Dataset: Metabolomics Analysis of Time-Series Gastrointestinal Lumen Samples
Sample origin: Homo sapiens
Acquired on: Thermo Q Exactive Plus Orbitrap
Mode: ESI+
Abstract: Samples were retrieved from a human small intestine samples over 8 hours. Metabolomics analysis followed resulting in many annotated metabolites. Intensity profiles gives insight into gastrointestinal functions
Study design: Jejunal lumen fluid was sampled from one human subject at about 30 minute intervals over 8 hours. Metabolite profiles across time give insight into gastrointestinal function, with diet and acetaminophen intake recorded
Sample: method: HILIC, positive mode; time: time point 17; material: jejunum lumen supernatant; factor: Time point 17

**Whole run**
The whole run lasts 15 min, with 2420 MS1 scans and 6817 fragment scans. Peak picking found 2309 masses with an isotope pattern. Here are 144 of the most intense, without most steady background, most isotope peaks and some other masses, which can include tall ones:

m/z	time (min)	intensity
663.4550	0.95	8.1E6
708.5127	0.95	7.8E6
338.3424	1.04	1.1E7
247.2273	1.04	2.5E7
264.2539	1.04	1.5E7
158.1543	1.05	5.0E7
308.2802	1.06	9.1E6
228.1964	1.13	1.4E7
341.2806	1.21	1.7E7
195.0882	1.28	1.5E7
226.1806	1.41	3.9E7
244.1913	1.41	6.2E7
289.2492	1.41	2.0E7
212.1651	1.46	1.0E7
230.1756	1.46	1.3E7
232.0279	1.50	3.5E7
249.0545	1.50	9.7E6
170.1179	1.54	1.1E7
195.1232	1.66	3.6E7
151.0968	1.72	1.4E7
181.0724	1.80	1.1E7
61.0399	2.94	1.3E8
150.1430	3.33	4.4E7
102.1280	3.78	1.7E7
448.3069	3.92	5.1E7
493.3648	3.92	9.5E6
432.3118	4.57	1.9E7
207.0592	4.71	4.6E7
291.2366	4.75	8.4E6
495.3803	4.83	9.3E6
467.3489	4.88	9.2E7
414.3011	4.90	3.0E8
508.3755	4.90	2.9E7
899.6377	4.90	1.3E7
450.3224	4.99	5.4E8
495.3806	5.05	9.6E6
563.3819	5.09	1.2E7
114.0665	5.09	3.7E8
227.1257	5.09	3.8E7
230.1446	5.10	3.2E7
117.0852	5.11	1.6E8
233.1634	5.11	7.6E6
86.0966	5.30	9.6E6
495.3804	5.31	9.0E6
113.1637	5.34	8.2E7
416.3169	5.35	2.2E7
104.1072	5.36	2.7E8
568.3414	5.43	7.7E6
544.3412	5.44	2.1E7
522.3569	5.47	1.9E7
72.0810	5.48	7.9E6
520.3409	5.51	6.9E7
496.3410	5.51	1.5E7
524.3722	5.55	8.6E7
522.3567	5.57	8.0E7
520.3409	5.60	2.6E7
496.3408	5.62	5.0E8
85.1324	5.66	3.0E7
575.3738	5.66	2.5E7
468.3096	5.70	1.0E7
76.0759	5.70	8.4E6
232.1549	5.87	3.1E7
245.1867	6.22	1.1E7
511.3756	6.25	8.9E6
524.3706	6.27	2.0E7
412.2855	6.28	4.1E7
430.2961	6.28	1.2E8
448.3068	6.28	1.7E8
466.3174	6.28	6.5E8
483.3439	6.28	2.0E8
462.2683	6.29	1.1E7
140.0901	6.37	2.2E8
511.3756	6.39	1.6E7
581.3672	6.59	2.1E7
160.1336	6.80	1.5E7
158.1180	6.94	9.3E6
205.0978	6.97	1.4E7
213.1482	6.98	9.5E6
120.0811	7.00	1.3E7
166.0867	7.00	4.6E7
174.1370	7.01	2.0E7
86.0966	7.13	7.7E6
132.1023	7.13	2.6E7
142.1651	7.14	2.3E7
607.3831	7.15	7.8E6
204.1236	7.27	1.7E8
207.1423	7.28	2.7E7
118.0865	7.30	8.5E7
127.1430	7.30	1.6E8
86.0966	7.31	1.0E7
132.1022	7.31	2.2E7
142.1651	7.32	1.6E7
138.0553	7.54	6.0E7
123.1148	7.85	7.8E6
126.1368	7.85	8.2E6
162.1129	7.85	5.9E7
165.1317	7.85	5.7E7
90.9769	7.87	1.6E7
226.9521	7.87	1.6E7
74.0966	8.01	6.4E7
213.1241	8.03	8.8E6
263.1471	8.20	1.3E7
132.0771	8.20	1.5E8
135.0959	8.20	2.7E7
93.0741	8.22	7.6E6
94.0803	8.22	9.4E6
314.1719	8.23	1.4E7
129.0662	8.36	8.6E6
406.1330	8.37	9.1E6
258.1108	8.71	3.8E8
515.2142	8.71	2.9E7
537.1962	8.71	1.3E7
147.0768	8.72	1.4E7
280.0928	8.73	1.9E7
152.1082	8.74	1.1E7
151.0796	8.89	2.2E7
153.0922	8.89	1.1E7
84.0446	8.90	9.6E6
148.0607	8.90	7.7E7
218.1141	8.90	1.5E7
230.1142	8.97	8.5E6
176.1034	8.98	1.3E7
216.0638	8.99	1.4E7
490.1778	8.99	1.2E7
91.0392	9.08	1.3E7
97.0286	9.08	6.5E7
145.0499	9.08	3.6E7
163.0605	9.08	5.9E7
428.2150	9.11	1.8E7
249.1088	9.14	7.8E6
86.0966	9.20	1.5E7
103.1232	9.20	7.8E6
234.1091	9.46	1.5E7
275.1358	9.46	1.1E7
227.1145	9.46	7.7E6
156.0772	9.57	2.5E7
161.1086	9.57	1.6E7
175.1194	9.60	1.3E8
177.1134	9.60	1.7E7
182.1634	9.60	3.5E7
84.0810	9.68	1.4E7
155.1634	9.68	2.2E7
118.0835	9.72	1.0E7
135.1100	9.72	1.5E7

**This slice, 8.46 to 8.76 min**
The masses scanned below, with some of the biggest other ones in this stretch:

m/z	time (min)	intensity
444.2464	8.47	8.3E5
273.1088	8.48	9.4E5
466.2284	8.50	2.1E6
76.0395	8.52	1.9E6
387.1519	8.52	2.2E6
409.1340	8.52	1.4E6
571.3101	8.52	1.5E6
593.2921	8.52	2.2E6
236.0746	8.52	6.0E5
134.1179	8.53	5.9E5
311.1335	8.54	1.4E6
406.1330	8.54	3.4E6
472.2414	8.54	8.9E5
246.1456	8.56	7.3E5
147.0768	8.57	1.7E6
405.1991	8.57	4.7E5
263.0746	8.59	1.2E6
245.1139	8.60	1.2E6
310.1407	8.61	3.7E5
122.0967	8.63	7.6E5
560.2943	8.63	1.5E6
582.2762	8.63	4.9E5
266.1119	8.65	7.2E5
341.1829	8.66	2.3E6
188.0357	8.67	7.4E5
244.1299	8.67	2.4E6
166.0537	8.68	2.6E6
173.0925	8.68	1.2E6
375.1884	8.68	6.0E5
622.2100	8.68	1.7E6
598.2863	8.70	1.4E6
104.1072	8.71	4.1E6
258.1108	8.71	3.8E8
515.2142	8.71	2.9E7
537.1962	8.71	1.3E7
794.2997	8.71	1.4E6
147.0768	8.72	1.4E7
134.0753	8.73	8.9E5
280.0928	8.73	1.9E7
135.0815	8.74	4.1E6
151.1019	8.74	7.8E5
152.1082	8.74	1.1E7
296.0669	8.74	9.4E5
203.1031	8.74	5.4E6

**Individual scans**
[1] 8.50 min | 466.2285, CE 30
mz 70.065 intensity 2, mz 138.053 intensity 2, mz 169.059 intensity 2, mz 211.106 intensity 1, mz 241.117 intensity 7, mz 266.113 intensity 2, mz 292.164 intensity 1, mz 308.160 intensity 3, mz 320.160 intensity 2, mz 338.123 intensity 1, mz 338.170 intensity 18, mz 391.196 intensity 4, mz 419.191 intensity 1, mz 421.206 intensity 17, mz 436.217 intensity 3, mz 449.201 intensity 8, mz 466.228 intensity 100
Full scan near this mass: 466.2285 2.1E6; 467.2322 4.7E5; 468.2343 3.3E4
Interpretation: Likely formula C19H33N5O7 ([M+Na]+, ion C19H33N5NaO7+).
Peaks: 70.065 C4H8N+ | 138.053 C5H9NNaO2+ | 169.059 C5H10N2NaO3+ | 211.106 C8H16N2NaO3+ | 241.117 C9H18N2NaO4+ | 292.164 C13H23N3NaO3+ | 320.160 C14H23N3NaO4+ | 338.170 C14H25N3NaO5+ | 391.196 C17H28N4NaO5+ (loss of C2H5NO2) | 419.191 C18H28N4NaO6+ (loss of CH5NO) | 421.206 C18H30N4NaO6+ (loss of CH3NO) | 436.217 C18H31N5NaO6+ (loss of CH2O) | 449.201 C19H30N4NaO7+ (loss of NH3) | 466.228 C19H33N5NaO7+ precursor

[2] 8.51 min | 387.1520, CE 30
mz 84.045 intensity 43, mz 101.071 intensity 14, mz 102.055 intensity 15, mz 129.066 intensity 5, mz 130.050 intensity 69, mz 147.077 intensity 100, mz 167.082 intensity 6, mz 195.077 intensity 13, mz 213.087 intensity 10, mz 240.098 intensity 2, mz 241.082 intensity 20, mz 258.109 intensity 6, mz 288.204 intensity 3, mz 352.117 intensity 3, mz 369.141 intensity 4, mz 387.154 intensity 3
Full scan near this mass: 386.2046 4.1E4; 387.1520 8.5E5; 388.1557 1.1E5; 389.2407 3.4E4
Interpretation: The ion is C15H23N4O8+.
Peaks: 84.045 C4H6NO+ | 101.071 C4H9N2O+ | 102.055 C4H8NO2+ | 129.066 C5H9N2O2+ | 130.050 C5H8NO3+ | 147.077 C5H11N2O3+ | 167.082 C8H11N2O2+ | 195.077 C9H11N2O3+ | 213.087 C9H13N2O4+ | 241.082 C10H13N2O5+ | 258.109 C10H16N3O5+ | 387.154 C15H23N4O8+ precursor
Candidates, with the chance of each: Glu-Glu-Gln, NC(=O)CCC(NC(=O)C(CCC(=O)O)NC(=O)C(N)CCC(=O)O)C(=O)O as [M+H-H2O]+ 0.20 | NC(=O)CCC(NC(=O)C(CCC(=O)O)NC(=O)C1CCC(=O)N1)C(=O)O as [M+H]+ (in silico) 0.09 | something else 0.71

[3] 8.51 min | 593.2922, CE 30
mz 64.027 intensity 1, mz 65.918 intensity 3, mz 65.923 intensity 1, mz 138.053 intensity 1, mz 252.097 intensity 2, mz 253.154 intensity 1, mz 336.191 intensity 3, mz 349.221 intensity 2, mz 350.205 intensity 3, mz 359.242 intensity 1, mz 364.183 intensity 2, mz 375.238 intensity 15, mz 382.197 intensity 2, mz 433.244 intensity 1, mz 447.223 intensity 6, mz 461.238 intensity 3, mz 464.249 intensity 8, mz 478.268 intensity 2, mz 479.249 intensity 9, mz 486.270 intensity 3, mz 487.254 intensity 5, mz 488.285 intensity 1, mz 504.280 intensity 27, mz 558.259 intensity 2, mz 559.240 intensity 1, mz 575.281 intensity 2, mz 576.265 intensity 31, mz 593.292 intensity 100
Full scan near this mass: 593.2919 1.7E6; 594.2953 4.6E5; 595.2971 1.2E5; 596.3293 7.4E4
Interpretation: Likely formula C25H42N6O9 ([M+Na]+, ion C25H42N6NaO9+).
Peaks: 336.191 C15H27N3NaO4+ | 349.221 C13H29N6O5+ | 350.205 C16H29N3NaO4+ | 375.238 C18H32N4NaO3+ | 447.223 C20H32N4NaO6+ | 461.238 C21H34N4NaO6+ | 464.249 C20H35N5NaO6+ | 478.268 C23H36N5O6+ | 479.249 C21H36N4NaO7+ | 487.254 C23H36N4NaO6+ | 504.280 C23H39N5NaO6+ (loss of C2H3NO3) | 575.281 C25H40N6NaO8+ (loss of H2O) | 576.265 C25H39N5NaO9+ (loss of NH3) | 593.292 C25H42N6NaO9+ precursor

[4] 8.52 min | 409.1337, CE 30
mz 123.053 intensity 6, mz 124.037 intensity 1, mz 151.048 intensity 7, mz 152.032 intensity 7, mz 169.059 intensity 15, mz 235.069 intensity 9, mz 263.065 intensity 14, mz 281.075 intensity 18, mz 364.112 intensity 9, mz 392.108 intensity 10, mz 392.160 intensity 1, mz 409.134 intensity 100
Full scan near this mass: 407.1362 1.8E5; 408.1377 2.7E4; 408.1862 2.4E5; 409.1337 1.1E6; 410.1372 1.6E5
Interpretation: Likely formula C15H22N4O8 ([M+Na]+, ion C15H22N4NaO8+).
Peaks: 123.053 C4H8N2NaO+ | 151.048 C5H8N2NaO2+ | 152.032 C5H7NNaO3+ | 169.059 C5H10N2NaO3+ | 235.069 C9H12N2NaO4+ | 263.065 C10H12N2NaO5+ | 281.075 C10H14N2NaO6+ | 364.112 C14H19N3NaO7+ (loss of CH3NO) | 392.108 C15H19N3NaO8+ (loss of NH3) | 409.134 C15H22N4NaO8+ precursor
Candidates for C15H22N4O8 [M+Na]+, with the chance of each: NC(=O)CCC(NC(=O)C(CCC(=O)O)NC(=O)C1CCC(=O)N1)C(=O)O (in silico) 0.19 | something else 0.81

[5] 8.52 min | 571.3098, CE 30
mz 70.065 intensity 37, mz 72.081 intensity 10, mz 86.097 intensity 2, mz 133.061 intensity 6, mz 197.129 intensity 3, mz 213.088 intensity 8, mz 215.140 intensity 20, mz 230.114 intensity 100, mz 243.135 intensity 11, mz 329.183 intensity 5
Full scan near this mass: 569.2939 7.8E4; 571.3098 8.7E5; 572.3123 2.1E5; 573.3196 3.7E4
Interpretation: Appears at about the same time as scan 3, and together they fit one molecule, C25H42N6O9, as [M+Na]+ there and [M+H]+ here. The ion is then C25H43N6O9+.
Peaks: 70.065 C4H8N+ | 72.081 C4H10N+ | 133.061 C4H9N2O3+ | 213.088 C9H13N2O4+ | 215.140 C10H19N2O3+ | 230.114 C9H16N3O4+ | 243.135 C11H19N2O4+ | 329.183 C14H25N4O5+

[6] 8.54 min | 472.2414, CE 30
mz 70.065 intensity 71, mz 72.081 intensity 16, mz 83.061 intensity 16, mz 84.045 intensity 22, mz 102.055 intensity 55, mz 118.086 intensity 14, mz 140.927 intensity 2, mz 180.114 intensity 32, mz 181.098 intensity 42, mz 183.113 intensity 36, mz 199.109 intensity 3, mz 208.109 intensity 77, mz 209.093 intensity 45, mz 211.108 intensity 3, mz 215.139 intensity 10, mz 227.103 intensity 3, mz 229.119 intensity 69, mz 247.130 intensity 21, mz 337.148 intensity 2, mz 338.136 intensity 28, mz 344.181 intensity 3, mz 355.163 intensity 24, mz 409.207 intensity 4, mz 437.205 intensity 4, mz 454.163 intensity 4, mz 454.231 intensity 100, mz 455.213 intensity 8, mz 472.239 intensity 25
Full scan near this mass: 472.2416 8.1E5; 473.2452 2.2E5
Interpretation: Likely formula C20H33N5O8 ([M+H]+, ion C20H34N5O8+).
Peaks: 70.065 C4H8N+ | 72.081 C4H10N+ | 83.061 C4H7N2+ | 84.045 C4H6NO+ | 102.055 C4H8NO2+ | 118.086 C5H12NO2+ | 180.114 C9H14N3O+ | 181.098 C9H13N2O2+ | 183.113 C9H15N2O2+ | 208.109 C10H14N3O2+ | 209.093 C10H13N2O3+ | 215.139 C10H19N2O3+ | 229.119 C10H17N2O4+ | 247.130 C10H19N2O5+ | 338.136 C15H20N3O6+ | 355.163 C15H23N4O6+ | 437.205 C20H29N4O7+ (loss of H2O + NH3) | 454.231 C20H32N5O7+ (loss of H2O) | 472.239 C20H34N5O8+ precursor
Candidates for C20H33N5O8 [M+H]+, with the chance of each: CC(C)C(NC(=O)C(CCC(=O)O)NC(=O)C1CCCN1C(=O)C(N)CCC(N)=O)C(=O)O (in silico) 0.13 | CC(C)C(NC(=O)C(CCC(=O)O)NC(=O)C(CCC(N)=O)NC(=O)C1CCCN1)C(=O)O (in silico) 0.03 | something else 0.84

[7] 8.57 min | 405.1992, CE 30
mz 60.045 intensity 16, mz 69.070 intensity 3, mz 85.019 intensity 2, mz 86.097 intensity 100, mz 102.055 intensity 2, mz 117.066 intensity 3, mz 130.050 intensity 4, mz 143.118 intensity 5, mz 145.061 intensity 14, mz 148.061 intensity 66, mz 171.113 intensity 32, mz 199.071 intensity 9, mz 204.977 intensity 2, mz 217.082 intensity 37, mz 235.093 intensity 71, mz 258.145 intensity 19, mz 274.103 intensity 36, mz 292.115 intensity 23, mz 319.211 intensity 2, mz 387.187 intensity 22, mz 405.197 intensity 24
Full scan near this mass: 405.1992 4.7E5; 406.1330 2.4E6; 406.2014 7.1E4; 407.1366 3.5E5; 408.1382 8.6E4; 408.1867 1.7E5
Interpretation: Likely formula C16H28N4O8 ([M+H]+, ion C16H29N4O8+).
Peaks: 60.045 C2H6NO+ | 86.097 C5H12N+ | 143.118 C7H15N2O+ | 145.061 C5H9N2O3+ | 148.061 C5H10NO4+ | 171.113 C8H15N2O2+ | 199.071 C8H11N2O4+ | 217.082 C8H13N2O5+ | 235.093 C8H15N2O6+ | 258.145 C11H20N3O4+ | 274.103 C10H16N3O6+ | 292.115 C10H18N3O7+ | 405.197 C16H29N4O8+ precursor
Candidates for C16H28N4O8 [M+H]+, with the chance of each: CC(C)CC(N)C(=O)NCC(=O)NC(CO)C(=O)NC(CCC(=O)O)C(=O)O 0.27 | CCC(C)C(N)C(=O)NCC(=O)NC(CO)C(=O)NC(CCC(=O)O)C(=O)O (in silico) 0.06 | something else 0.67

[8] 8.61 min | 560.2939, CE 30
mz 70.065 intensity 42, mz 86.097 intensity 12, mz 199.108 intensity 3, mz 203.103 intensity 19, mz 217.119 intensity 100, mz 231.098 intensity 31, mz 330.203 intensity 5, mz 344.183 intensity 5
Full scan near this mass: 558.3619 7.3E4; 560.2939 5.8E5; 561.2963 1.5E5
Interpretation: Likely formula C24H41N5O10 ([M+H]+, ion C24H42N5O10+). Likely class: Polypeptides.
Peaks: 70.065 C4H8N+ | 86.097 C5H12N+ | 203.103 C8H15N2O4+ | 217.119 C9H17N2O4+ | 231.098 C9H15N2O5+ | 330.203 C15H28N3O5+
Candidates for C24H41N5O10 [M+H]+, with the chance of each: CCC(C)C(NC(=O)C(CCC(=O)O)NC(=O)C(N)C(C)O)C(=O)N1CCCC1C(=O)NC(C(=O)O)C(C)O (in silico) 0.20 | something else 0.80

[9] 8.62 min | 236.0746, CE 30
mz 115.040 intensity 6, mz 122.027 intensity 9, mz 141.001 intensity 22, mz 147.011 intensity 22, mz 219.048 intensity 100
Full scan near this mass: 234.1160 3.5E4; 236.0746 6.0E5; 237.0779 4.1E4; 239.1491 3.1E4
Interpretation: [M+NH4]+ of C12H10O2S, probably Diphenylsulfone, O=S(=O)(c1ccccc1)c1ccccc1. A better scan would help confirm this.
Peaks: 141.001 C6H5O2S+ (*S(=O)(=O)c1ccccc1) | 219.048 C12H11O2S+ (loss of NH3)
Candidates for C12H10O2S [M+NH4]+, with the chance of each: Diphenylsulfone, O=S(=O)(c1ccccc1)c1ccccc1 0.86 | something else 0.14

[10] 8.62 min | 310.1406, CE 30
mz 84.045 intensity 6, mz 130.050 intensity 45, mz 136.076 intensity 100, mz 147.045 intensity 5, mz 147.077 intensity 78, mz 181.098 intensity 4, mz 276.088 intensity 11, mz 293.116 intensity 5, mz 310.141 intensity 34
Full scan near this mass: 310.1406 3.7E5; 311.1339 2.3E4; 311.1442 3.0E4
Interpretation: Likely tyrosylglutamine, NC(=O)CCC(NC(=O)C(N)Cc1ccc(O)cc1)C(=O)O or a close isomer (C14H19N3O5, [M+H]+).
Peaks: 84.045 C4H6NO+ | 130.050 C5H8NO3+ | 136.076 C8H10NO+ | 147.045 C9H7O2+ | 147.077 C5H11N2O3+ | 310.141 C14H20N3O5+ precursor

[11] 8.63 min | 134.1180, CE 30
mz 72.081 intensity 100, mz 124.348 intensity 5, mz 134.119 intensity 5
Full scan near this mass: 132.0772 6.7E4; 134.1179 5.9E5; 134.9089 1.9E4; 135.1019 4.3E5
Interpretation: Likely formula C6H15NO2 ([M+H]+, ion C6H16NO2+). A better scan would help confirm this.
Peaks: 72.081 C4H10N+ (loss of C2H6O2) | 134.119 C6H16NO2+ precursor
Candidates for C6H15NO2 [M+H]+, with the chance of each: 2-(2-(Dimethylamino)ethoxy)ethanol, CN(C)CCOCCO 0.12 | 2-(3-amino-2-methylpropoxy)ethanol, CC(CN)COCCO 0.03 | something else 0.85

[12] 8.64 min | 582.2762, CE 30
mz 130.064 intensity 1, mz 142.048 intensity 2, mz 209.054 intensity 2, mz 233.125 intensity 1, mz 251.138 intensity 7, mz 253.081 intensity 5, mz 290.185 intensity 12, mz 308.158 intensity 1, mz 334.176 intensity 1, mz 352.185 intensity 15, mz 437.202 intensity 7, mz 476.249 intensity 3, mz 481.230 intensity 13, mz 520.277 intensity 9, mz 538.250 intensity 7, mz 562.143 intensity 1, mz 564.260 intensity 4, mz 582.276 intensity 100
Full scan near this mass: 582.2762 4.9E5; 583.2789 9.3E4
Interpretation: Appears at about the same time as scan 8, and together they fit one molecule, C24H41N5O10, as [M+H]+ there and [M+Na]+ here. That would make the ion C24H41N5NaO10+.
Peaks: 142.048 C4H9NNaO3+ | 209.054 C7H10N2NaO4+ | 233.125 C8H17N4O4+ | 251.138 C11H20N2NaO3+ | 253.081 C9H11N5O4+• | 290.185 C14H25N3NaO2+ | 352.185 C15H27N3NaO5+ | 437.202 C18H30N4NaO7+ | 481.230 C22H33N4O8+ | 538.250 C22H37N5NaO9+ (loss of C2H4O) | 582.276 C24H41N5NaO10+ precursor

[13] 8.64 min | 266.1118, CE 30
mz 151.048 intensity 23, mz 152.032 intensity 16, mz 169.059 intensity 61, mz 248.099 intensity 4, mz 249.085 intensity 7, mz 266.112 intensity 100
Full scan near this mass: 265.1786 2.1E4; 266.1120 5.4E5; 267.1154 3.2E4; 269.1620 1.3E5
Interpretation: Likely Pro-Gln, NC(=O)CCC(NC(=O)C1CCCN1)C(=O)O or a close isomer (C10H17N3O4, [M+Na]+). A better scan would help confirm this.
Peaks: 151.048 C5H8N2NaO2+ | 152.032 C5H7NNaO3+ | 169.059 C5H10N2NaO3+ (loss of C5H7NO) | 249.085 C10H14N2NaO4+ (loss of NH3) | 266.112 C10H17N3NaO4+ precursor

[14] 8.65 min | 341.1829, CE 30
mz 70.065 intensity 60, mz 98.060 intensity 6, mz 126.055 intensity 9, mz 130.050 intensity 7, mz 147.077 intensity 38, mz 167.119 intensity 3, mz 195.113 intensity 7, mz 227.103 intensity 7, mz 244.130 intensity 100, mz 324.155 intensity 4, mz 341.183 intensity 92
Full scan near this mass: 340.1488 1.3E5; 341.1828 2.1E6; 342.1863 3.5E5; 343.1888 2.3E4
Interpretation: Likely Pro-Pro-Gln, NC(=O)CCC(NC(=O)C1CCCN1C(=O)C1CCCN1)C(=O)O or a close isomer (C15H24N4O5, [M+H]+).
Peaks: 70.065 C4H8N+ | 98.060 C5H8NO+ | 126.055 C6H8NO2+ | 130.050 C5H8NO3+ | 147.077 C5H11N2O3+ | 195.113 C10H15N2O2+ | 227.103 C10H15N2O4+ | 244.130 C10H18N3O4+ (loss of C5H7NO) | 341.183 C15H25N4O5+ precursor

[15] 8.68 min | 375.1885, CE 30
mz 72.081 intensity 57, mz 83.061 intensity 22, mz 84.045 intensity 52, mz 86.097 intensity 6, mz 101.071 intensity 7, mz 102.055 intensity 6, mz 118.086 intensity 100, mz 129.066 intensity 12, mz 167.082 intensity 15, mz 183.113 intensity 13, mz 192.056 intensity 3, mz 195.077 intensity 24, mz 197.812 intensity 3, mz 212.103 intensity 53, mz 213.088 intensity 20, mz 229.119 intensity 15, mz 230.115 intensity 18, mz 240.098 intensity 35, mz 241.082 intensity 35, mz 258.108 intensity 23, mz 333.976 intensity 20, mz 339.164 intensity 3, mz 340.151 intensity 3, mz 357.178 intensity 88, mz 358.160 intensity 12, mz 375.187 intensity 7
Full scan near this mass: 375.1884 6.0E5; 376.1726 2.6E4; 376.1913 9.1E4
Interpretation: [M+H]+ of C15H26N4O7; a weak lead is Gln-Glu-Val, CC(C)C(NC(=O)C(CCC(=O)O)NC(=O)C(N)CCC(N)=O)C(=O)O or something close to it.
Peaks: 72.081 C4H10N+ | 83.061 C4H7N2+ | 84.045 C4H6NO+ | 86.097 C5H12N+ | 101.071 C4H9N2O+ | 102.055 C4H8NO2+ | 118.086 C5H12NO2+ | 129.066 C5H9N2O2+ | 167.082 C8H11N2O2+ | 183.113 C9H15N2O2+ | 195.077 C9H11N2O3+ | 212.103 C9H14N3O3+ | 213.088 C9H13N2O4+ | 229.119 C10H17N2O4+ | 230.115 C9H16N3O4+ | 240.098 C10H14N3O4+ | 241.082 C10H13N2O5+ | 258.108 C10H16N3O5+ | 357.178 C15H25N4O6+ (loss of H2O) | 375.187 C15H27N4O7+ precursor
Candidates for C15H26N4O7 [M+H]+, with the chance of each: Gln-Glu-Val, CC(C)C(NC(=O)C(CCC(=O)O)NC(=O)C(N)CCC(N)=O)C(=O)O 0.35 | Glu-Gln-Val, CC(C)C(NC(=O)C(CCC(N)=O)NC(=O)C(N)CCC(=O)O)C(=O)O 0.09 | something else 0.56

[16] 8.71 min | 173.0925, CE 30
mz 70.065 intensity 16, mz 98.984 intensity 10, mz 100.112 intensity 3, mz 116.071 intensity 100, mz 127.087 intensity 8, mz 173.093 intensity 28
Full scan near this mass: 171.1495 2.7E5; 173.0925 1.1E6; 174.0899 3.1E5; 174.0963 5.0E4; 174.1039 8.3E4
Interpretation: [M+H]+ of C7H12N2O3: Glycyl-L-proline, NCC(=O)N1CCCC1C(=O)O, or an isomer much like it.
Peaks: 70.065 C4H8N+ | 116.071 C5H10NO2+ (loss of C2H3NO) | 127.087 C6H11N2O+ (loss of CH2O2) | 173.093 C7H13N2O3+ precursor

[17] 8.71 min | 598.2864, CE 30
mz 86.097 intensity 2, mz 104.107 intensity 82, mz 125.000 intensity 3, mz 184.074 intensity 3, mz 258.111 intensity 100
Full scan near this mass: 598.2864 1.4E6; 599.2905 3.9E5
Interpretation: By mass alone: 104.107 C5H14NO+. Often a marker: 104.107 (choline); isomers are possible. Formula: undetermined. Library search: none.

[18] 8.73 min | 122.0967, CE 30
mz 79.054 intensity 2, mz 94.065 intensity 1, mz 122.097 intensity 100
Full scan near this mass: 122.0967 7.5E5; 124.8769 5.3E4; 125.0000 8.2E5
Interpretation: Likely formula C8H11N ([M+H]+, ion C8H12N+). A better scan would help confirm this.
Peaks: 79.054 C6H7+ (loss of C2H5N) | 94.065 C6H8N+ (loss of C2H4) | 122.097 C8H12N+ precursor
Candidates for C8H11N [M+H]+, with the chance of each: 5-Ethyl-2-methylpyridine, CCc1ccc(C)nc1 0.34 | 4-ethylaniline, CCc1ccc(N)cc1 0.11 | 2-Ethyl-5-methylpyridine, CCc1ccc(C)cn1 0.07 | something else 0.48

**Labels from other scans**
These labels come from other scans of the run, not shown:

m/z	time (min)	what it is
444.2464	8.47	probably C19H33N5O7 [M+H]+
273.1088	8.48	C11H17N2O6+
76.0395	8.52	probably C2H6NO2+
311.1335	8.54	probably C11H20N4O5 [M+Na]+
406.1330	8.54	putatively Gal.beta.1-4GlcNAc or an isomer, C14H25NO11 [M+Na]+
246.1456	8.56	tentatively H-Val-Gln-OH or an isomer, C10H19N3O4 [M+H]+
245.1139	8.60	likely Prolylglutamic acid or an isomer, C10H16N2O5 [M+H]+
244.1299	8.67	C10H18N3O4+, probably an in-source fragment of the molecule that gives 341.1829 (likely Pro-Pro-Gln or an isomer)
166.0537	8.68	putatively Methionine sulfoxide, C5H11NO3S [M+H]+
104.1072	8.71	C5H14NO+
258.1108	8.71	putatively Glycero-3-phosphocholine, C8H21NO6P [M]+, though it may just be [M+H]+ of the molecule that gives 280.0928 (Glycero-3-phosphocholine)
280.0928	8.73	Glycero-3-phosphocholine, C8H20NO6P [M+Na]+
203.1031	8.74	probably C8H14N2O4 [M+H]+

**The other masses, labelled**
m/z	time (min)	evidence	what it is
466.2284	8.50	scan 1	probably C19H33N5O7 [M+Na]+
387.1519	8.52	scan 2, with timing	probably [M+H]+ of the molecule that gives 409.1340 (C15H22N4O8)
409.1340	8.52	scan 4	probably C15H22N4O8 [M+Na]+
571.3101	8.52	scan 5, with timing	probably [M+H]+ of the molecule that gives 593.2921 (C25H42N6O9)
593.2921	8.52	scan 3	probably C25H42N6O9 [M+Na]+
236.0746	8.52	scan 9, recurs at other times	likely Diphenylsulfone, C12H10O2S [M+NH4]+, usually a lab contaminant (perhaps background, or a peak's tail)
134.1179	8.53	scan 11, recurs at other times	probably C6H15NO2 [M+H]+ (perhaps background, or a peak's tail)
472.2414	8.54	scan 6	probably C20H33N5O8 [M+H]+
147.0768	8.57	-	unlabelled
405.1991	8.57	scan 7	probably C16H28N4O8 [M+H]+
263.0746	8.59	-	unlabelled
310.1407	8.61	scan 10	likely tyrosylglutamine or an isomer, C14H19N3O5 [M+H]+
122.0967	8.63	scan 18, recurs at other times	probably C8H11N [M+H]+ (perhaps background, or a peak's tail)
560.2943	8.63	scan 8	probably C24H41N5O10 [M+H]+
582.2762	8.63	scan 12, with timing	probably [M+Na]+ of the molecule that gives 560.2943 (C24H41N5O10)
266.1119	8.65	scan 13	likely Pro-Gln or an isomer, C10H17N3O4 [M+Na]+
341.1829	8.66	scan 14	likely Pro-Pro-Gln or an isomer, C15H24N4O5 [M+H]+
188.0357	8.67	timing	probably [M+Na]+ of the molecule that gives 166.0537 (putatively Methionine sulfoxide)
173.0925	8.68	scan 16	Glycyl-L-proline or an isomer, C7H12N2O3 [M+H]+
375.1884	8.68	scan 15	tentatively Gln-Glu-Val or an isomer, C15H26N4O7 [M+H]+
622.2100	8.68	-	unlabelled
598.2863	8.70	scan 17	unlabelled
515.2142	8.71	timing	probably [2M+H]+ of the molecule that gives 280.0928 (Glycero-3-phosphocholine)
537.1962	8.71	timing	probably [2M+Na]+ of the molecule that gives 280.0928 (Glycero-3-phosphocholine)
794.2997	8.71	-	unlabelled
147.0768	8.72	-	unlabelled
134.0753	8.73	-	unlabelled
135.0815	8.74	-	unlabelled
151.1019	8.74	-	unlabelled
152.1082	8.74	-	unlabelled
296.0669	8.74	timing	probably [M+K]+ of the molecule that gives 280.0928 (Glycero-3-phosphocholine)

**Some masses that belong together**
- At 8.52 min, 2 masses probably come from one molecule, C25H42N6O9: 593.2921 [M+Na]+ and 571.3101 [M+H]+.
- At 8.52 min, 2 masses probably come from one molecule, C15H22N4O8: 409.1340 [M+Na]+ and 387.1519 [M+H]+.
- At 8.63 min, 2 masses probably come from one molecule, C24H41N5O10: 560.2943 [M+H]+ and 582.2762 [M+Na]+.
- At 8.66 min, 2 masses probably come from one molecule, likely Pro-Pro-Gln or an isomer (C15H24N4O5): 341.1829 [M+H]+ and 244.1299 fragment.
- At 8.68 min, 2 masses probably come from one molecule, putatively Methionine sulfoxide (C5H11NO3S): 166.0537 [M+H]+ and 188.0357 [M+Na]+.
- At 8.73 min, 4 masses probably come from one molecule, Glycero-3-phosphocholine (C8H20NO6P): 280.0928 [M+Na]+, 296.0669 [M+K]+, 515.2142 [2M+H]+ and 537.1962 [2M+Na]+.